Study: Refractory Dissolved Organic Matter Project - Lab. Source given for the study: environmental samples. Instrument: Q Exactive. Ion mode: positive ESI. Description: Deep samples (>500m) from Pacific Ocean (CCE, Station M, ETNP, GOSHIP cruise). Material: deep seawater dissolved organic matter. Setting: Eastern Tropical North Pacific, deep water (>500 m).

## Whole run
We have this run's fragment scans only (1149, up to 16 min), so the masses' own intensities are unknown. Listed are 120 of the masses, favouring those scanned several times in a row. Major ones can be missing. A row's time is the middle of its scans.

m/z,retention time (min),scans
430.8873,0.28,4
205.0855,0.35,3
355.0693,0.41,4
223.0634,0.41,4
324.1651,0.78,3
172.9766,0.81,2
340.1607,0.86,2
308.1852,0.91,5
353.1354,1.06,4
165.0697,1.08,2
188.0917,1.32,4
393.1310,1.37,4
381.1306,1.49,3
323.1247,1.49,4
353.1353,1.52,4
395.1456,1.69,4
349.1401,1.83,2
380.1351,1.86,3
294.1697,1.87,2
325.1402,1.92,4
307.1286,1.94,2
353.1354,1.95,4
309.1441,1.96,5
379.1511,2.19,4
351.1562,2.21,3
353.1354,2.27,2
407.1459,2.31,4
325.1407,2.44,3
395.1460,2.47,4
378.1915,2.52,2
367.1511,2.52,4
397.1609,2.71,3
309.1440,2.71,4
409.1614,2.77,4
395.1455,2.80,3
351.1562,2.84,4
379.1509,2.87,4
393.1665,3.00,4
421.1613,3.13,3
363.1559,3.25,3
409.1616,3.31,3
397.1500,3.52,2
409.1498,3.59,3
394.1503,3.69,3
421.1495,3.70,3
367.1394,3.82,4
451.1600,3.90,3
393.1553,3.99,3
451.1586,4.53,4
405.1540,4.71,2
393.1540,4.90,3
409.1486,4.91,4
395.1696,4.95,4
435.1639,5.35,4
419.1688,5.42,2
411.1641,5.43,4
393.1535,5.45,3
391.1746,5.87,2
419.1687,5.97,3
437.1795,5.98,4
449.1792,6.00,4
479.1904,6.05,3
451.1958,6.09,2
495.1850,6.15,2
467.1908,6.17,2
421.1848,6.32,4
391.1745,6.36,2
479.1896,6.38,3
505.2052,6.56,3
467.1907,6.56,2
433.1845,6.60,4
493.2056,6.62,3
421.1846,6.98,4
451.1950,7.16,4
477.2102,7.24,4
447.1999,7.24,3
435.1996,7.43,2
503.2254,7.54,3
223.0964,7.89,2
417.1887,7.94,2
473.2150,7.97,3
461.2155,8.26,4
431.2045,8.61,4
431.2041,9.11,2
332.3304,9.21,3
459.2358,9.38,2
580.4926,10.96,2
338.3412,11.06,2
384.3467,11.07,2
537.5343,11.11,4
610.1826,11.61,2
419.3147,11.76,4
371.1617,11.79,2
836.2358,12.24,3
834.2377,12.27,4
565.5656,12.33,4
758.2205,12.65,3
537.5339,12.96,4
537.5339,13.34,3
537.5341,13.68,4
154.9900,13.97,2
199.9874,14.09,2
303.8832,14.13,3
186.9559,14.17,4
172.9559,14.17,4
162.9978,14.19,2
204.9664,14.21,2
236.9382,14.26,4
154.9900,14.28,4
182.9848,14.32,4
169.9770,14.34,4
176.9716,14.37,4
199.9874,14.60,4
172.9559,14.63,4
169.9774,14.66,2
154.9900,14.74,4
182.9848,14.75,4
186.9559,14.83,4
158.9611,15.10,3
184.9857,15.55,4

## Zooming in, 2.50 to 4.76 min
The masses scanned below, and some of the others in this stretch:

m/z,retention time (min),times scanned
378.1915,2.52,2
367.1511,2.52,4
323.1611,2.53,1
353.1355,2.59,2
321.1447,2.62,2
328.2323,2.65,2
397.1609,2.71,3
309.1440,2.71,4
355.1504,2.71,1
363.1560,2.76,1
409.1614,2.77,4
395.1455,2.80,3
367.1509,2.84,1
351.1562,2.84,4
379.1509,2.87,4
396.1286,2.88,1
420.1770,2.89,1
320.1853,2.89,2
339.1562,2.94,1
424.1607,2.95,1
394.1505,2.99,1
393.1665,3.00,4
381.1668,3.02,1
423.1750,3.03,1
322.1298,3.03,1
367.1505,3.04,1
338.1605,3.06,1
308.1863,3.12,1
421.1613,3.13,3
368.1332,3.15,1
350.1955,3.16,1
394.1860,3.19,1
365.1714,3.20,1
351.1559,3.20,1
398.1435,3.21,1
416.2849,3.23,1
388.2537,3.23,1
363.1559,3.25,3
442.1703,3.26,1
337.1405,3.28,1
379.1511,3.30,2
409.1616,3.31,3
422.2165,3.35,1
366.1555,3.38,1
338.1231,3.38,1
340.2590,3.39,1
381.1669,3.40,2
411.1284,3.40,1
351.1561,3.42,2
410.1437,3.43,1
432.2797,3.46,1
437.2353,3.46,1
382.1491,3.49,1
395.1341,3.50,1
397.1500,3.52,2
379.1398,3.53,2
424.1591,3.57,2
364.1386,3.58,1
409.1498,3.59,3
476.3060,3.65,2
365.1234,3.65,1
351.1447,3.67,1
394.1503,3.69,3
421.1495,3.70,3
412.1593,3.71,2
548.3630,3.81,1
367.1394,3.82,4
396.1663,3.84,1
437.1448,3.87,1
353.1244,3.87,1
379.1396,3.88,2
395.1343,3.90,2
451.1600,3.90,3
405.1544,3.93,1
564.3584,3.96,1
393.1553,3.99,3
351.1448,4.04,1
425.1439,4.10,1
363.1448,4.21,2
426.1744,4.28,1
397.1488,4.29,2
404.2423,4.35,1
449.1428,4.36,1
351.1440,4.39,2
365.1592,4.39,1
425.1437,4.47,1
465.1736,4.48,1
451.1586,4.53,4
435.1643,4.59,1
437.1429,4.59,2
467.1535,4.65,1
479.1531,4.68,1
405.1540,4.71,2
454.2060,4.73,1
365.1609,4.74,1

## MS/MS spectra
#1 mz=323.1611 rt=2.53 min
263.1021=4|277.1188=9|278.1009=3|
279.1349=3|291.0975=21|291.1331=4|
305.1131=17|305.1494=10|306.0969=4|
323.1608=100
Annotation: Mass differences fit H2O to 305.1494, CH4O to 291.1331, C2H6O to 277.1188.

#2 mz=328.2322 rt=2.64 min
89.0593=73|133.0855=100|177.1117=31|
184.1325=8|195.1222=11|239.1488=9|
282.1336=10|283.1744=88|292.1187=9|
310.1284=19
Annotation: C14H34NO7+; most likely C14H30O7 as [M+NH4]+. No structure assigned. Estimated probability 0.95. Likely class: Organooxygen compounds.
Peak assignments:
- m/z 283.1744 C12H27O7+ loss of C2H7N
- m/z 239.1488 C10H23O6+ loss of C4H11NO
- m/z 195.1222 C8H19O5+
- m/z 177.1117 C8H17O4+
- m/z 133.0855 C6H13O3+
- m/z 89.0593 C4H9O2+

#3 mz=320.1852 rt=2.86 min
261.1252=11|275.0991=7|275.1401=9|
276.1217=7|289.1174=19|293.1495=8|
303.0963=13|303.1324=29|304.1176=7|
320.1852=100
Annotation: Reads as calcium adduct ion (CaC12H30N3O4+). Estimated probability 0.60.

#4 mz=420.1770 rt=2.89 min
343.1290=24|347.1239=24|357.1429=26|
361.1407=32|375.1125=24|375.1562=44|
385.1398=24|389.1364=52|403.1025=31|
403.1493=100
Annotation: Mass differences fit NH3 to 403.1493, H2O + NH3 to 385.1398.

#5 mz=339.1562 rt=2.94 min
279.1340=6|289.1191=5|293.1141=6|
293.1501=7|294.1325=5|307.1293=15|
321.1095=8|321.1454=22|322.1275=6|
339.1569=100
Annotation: Mass differences fit H2O to 321.1454, CH4O to 307.1293, CH2O2 to 293.1501, C2H4O2 to 279.1340.

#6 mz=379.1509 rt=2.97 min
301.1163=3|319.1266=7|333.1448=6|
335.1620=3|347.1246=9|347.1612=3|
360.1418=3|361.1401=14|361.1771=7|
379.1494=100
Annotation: Best ion formula, uncertain: C21H24NaO5+. A better scan would help confirm this.

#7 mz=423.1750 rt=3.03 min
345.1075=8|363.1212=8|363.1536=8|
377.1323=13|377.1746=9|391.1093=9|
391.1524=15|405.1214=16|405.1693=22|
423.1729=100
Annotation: Mass differences fit C2H6O to 377.1323, C2H4O2 to 363.1536.

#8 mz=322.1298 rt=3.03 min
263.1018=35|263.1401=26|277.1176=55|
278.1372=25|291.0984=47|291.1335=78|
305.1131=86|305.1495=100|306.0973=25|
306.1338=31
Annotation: No confident match or formula.

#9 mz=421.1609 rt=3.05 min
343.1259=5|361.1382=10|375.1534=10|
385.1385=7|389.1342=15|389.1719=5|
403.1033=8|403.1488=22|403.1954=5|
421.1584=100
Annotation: Mass differences fit H2O to 403.1488, CH4O to 389.1342, 2 H2O to 385.1385, C2H4O2 to 361.1382. Tentative formulas, best first: C20H25N2O8+ 0.39; C21H29N2O3S2+ 0.12.

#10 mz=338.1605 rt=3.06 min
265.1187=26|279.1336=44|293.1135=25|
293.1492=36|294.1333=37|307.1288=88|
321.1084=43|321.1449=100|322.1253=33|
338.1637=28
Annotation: Unknown.

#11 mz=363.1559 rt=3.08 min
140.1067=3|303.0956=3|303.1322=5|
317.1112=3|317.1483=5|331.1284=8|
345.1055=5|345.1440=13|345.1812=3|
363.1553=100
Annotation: Best ion formula, uncertain: C21H24NaO4+. This ion alone may not settle the call.

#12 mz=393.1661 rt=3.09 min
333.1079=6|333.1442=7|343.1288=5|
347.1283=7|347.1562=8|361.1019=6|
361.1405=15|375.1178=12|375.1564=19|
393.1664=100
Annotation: Best ion formula, uncertain: C22H26NaO5+. A better scan would help confirm this.

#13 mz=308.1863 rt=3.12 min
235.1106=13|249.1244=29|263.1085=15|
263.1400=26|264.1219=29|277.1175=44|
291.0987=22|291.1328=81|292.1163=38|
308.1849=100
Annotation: Reads as metal adduct ion. Estimated probability 0.80.

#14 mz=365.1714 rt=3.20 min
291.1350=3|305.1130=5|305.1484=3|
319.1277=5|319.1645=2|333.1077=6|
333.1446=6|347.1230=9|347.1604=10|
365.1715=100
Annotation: Mass differences fit H2O to 347.1604, CH4O to 333.1446, CH2O2 to 319.1645, C2H6O to 319.1277.

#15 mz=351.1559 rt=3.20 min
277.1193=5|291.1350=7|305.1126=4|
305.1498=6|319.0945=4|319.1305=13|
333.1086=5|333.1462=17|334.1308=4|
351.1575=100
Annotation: Mass differences fit CH2O2 to 305.1498, C2H6O to 305.1126, C2H4O2 to 291.1350. Tentative formulas, best first: C16H28ClO6+ 0.18.

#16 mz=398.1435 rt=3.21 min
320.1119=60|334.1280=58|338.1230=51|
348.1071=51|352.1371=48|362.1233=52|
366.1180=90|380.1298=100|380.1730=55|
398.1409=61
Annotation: Mass differences fit CH2O2 to 352.1371, CH2O2 + H2O to 334.1280.

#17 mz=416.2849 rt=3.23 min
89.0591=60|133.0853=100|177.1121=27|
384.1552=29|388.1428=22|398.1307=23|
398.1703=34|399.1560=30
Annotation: Best ion formula, uncertain: C18H42NO9+. Estimated probability 0.70.
Peak assignments:
- m/z 177.1121 C8H17O4+
- m/z 133.0853 C6H13O3+
- m/z 89.0591 C4H9O2+

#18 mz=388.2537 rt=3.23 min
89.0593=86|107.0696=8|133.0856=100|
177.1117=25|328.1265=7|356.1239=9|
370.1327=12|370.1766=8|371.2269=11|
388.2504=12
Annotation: [M+NH4]+ of C16H34O9, probably Octaethylene glycol, OCCOCCOCCOCCOCCOCCOCCOCCO. Estimated probability 0.82.
Chance of each structure for C16H34O9 [M+NH4]+:
- Octaethylene glycol, OCCOCCOCCOCCOCCOCCOCCOCCO, p=0.82
- none of these, p=0.18
Peak assignments:
- m/z 388.2504 C16H38NO9+ precursor
- m/z 371.2269 C16H35O9+ loss of NH3
- m/z 177.1117 C8H17O4+
- m/z 133.0856 C6H13O3+
- m/z 107.0696 C4H11O3+
- m/z 89.0593 C4H9O2+

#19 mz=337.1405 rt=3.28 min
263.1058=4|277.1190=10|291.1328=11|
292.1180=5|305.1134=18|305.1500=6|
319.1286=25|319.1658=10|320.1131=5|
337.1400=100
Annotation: Best ion formula, uncertain: C16H21N2O6+. A better scan would help confirm this.

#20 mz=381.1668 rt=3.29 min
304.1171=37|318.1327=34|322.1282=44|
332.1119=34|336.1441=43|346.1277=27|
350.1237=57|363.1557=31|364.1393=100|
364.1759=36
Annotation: Mass differences fit NH3 to 364.1393, H2O to 363.1557, CH5N to 350.1237, CH3NO to 336.1441.

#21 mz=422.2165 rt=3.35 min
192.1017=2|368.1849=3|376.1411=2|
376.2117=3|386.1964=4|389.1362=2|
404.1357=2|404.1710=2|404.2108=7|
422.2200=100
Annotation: Mass differences fit 3 H2O to 368.1849.

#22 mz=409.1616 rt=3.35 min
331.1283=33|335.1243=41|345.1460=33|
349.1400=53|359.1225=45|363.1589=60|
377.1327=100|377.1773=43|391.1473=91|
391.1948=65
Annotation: Mass differences fit C2H4O2 to 349.1400, CH2O2 + H2O to 345.1460.

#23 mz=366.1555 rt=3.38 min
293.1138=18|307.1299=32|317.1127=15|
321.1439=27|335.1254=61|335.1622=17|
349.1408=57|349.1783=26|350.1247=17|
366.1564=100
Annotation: Best ion formula, uncertain: C19H20N5O3+. A better scan would help confirm this.

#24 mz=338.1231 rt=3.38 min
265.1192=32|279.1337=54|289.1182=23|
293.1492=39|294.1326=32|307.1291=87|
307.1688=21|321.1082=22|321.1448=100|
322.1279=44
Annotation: Mass differences fit CO2 to 294.1326.

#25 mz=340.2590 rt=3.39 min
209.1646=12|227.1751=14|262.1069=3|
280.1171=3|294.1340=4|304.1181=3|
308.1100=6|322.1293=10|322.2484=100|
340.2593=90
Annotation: C18H34N3O3+; most likely C18H33N3O3 as [M+H]+. No structure assigned. A better scan would help confirm this. Estimated probability 0.81.
Chance of each structure for C18H33N3O3 [M+H]+:
- O=C1CCCCCNC(=O)CCCCC(=O)NCCCCCCN1 (in silico), p=0.14
- O=C1CCCCCNC(=O)CCCCCNC(=O)CCCCCN1, p=0.10
- none of these, p=0.76
Peak assignments:
- m/z 340.2593 C18H34N3O3+ precursor
- m/z 322.2484 C18H32N3O2+ loss of H2O
- m/z 227.1751 C12H23N2O2+
- m/z 209.1646 C12H21N2O+

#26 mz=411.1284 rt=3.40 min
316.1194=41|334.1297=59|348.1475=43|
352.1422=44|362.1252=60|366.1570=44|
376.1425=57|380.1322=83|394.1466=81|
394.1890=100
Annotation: Best ion formula, uncertain: C19H23O10+. A better scan would help confirm this. Some main peaks are unassigned, so the spectrum may be mixed.

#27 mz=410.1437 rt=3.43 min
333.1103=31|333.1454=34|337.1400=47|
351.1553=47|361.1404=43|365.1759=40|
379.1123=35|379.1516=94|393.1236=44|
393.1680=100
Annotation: Best ion formula, uncertain: C19H24NO9+. This ion alone may not settle the call.

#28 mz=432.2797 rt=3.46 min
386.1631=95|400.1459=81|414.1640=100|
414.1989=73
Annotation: Best ion formula, uncertain: C18H42NO10+. This ion alone may not settle the call.

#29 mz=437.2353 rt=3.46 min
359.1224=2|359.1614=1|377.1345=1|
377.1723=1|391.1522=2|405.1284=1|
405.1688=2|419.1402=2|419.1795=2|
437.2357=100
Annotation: Ion formula C18H38NaO10+; adduct and structure open. This ion alone may not settle the call.

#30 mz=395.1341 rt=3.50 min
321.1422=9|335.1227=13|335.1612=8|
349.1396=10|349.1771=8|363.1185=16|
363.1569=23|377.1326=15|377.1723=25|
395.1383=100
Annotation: Best ion formula, uncertain: C19H23O9+. A better scan would help confirm this.

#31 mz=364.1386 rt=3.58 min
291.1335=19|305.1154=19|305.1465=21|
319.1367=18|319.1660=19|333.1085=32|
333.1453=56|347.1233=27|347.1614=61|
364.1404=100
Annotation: Ion formula C18H22NO7+; adduct and structure open. A better scan would help confirm this.

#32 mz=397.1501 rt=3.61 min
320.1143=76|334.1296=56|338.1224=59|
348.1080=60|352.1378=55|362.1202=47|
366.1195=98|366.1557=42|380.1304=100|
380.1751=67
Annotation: Reads as metal adduct ion. A better scan would help confirm this. Estimated probability 0.66.

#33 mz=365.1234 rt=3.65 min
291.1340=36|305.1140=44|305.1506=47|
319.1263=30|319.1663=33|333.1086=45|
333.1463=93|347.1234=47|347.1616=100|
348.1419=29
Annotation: Best ion formula, uncertain: C18H21O8+. A better scan would help confirm this.

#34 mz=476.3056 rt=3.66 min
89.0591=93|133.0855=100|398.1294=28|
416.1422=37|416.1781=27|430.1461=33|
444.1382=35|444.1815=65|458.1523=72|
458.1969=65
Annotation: [M+NH4]+ of C20H42O11, probably decaethylene glycol, OCCOCCOCCOCCOCCOCCOCCOCCOCCOCCO.

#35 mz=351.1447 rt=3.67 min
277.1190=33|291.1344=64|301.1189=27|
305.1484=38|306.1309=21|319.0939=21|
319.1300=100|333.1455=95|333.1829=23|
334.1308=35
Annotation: Best ion formula, uncertain: C18H23O7+. A better scan would help confirm this.

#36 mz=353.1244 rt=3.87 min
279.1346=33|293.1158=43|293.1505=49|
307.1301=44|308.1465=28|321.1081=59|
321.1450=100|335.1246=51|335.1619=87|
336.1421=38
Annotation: Reads as iron adduct ion (FeC14H28NO4Na+). Estimated probability 0.54.

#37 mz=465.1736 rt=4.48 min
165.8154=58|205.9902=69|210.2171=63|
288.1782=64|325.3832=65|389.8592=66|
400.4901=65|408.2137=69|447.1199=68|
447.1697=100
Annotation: Best ion formula, uncertain: C23H29O10+. A better scan would help confirm this.

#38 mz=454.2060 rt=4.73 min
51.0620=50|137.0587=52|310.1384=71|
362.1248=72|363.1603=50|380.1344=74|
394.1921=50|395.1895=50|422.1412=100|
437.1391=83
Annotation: Best ion formula, uncertain: C22H32NO9+. This ion alone may not settle the call.

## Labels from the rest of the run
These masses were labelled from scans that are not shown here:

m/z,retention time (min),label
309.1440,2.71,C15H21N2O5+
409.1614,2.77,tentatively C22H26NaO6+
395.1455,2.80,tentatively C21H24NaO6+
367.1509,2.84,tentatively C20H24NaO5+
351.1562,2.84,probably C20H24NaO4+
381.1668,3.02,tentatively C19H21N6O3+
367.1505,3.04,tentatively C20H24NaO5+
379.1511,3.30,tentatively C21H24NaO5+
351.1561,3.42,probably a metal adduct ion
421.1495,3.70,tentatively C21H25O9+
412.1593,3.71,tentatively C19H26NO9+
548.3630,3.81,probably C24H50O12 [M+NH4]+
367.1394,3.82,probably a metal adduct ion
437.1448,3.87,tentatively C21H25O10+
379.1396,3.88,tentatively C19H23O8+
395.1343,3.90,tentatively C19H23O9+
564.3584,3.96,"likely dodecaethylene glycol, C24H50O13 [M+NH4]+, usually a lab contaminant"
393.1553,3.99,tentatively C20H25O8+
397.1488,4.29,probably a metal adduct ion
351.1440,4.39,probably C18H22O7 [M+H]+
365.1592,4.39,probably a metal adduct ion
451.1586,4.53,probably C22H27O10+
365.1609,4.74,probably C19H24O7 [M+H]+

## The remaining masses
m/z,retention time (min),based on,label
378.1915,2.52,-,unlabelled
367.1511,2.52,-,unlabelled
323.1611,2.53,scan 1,unlabelled
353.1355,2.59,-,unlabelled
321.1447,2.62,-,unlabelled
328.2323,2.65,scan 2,probably C14H30O7 [M+NH4]+
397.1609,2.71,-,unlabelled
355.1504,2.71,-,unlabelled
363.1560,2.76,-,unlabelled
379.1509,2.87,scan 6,tentatively C21H24NaO5+
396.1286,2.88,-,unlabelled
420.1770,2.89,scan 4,unlabelled
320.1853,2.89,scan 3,probably a calcium adduct ion
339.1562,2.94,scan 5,unlabelled
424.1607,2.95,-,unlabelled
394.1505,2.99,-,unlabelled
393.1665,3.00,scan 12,tentatively C22H26NaO5+
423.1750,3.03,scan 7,unlabelled
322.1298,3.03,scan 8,unlabelled
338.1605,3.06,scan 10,unlabelled
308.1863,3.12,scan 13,probably a metal adduct ion
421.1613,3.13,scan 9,unlabelled
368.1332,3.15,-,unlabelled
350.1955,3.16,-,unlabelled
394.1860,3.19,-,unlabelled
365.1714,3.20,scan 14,unlabelled
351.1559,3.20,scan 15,unlabelled
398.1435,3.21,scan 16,unlabelled
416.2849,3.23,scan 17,tentatively C18H42NO9+
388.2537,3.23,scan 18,"likely Octaethylene glycol, C16H34O9 [M+NH4]+, usually a lab contaminant"
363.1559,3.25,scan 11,tentatively C21H24NaO4+
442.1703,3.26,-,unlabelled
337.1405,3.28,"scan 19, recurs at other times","tentatively C16H21N2O6+ (perhaps background, or a peak's tail)"
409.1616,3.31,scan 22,unlabelled
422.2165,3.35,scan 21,unlabelled
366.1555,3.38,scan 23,tentatively C19H20N5O3+
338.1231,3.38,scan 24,unlabelled
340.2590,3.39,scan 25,probably C18H33N3O3 [M+H]+
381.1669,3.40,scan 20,unlabelled
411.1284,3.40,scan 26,tentatively C19H23O10+ (the spectrum may be mixed)
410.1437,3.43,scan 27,tentatively C19H24NO9+
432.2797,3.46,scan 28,tentatively C18H42NO10+
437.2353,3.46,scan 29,probably C18H38NaO10+
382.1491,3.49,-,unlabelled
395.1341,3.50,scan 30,tentatively C19H23O9+
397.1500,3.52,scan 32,probably a metal adduct ion
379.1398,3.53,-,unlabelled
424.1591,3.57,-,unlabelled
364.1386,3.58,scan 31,probably C18H22NO7+
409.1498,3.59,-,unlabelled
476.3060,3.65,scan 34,"likely decaethylene glycol, C20H42O11 [M+NH4]+, usually a lab contaminant"
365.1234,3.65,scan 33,tentatively C18H21O8+
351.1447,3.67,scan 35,tentatively C18H23O7+
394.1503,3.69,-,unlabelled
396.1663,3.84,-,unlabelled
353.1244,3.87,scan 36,probably an iron adduct ion
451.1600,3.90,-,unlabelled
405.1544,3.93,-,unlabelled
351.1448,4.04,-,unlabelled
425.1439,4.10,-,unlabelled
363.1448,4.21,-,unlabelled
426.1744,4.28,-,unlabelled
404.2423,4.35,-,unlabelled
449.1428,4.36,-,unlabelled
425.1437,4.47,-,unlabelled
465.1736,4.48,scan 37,tentatively C23H29O10+
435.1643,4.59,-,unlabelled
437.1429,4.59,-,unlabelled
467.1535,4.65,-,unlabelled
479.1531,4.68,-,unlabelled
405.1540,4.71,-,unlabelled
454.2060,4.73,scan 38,tentatively C22H32NO9+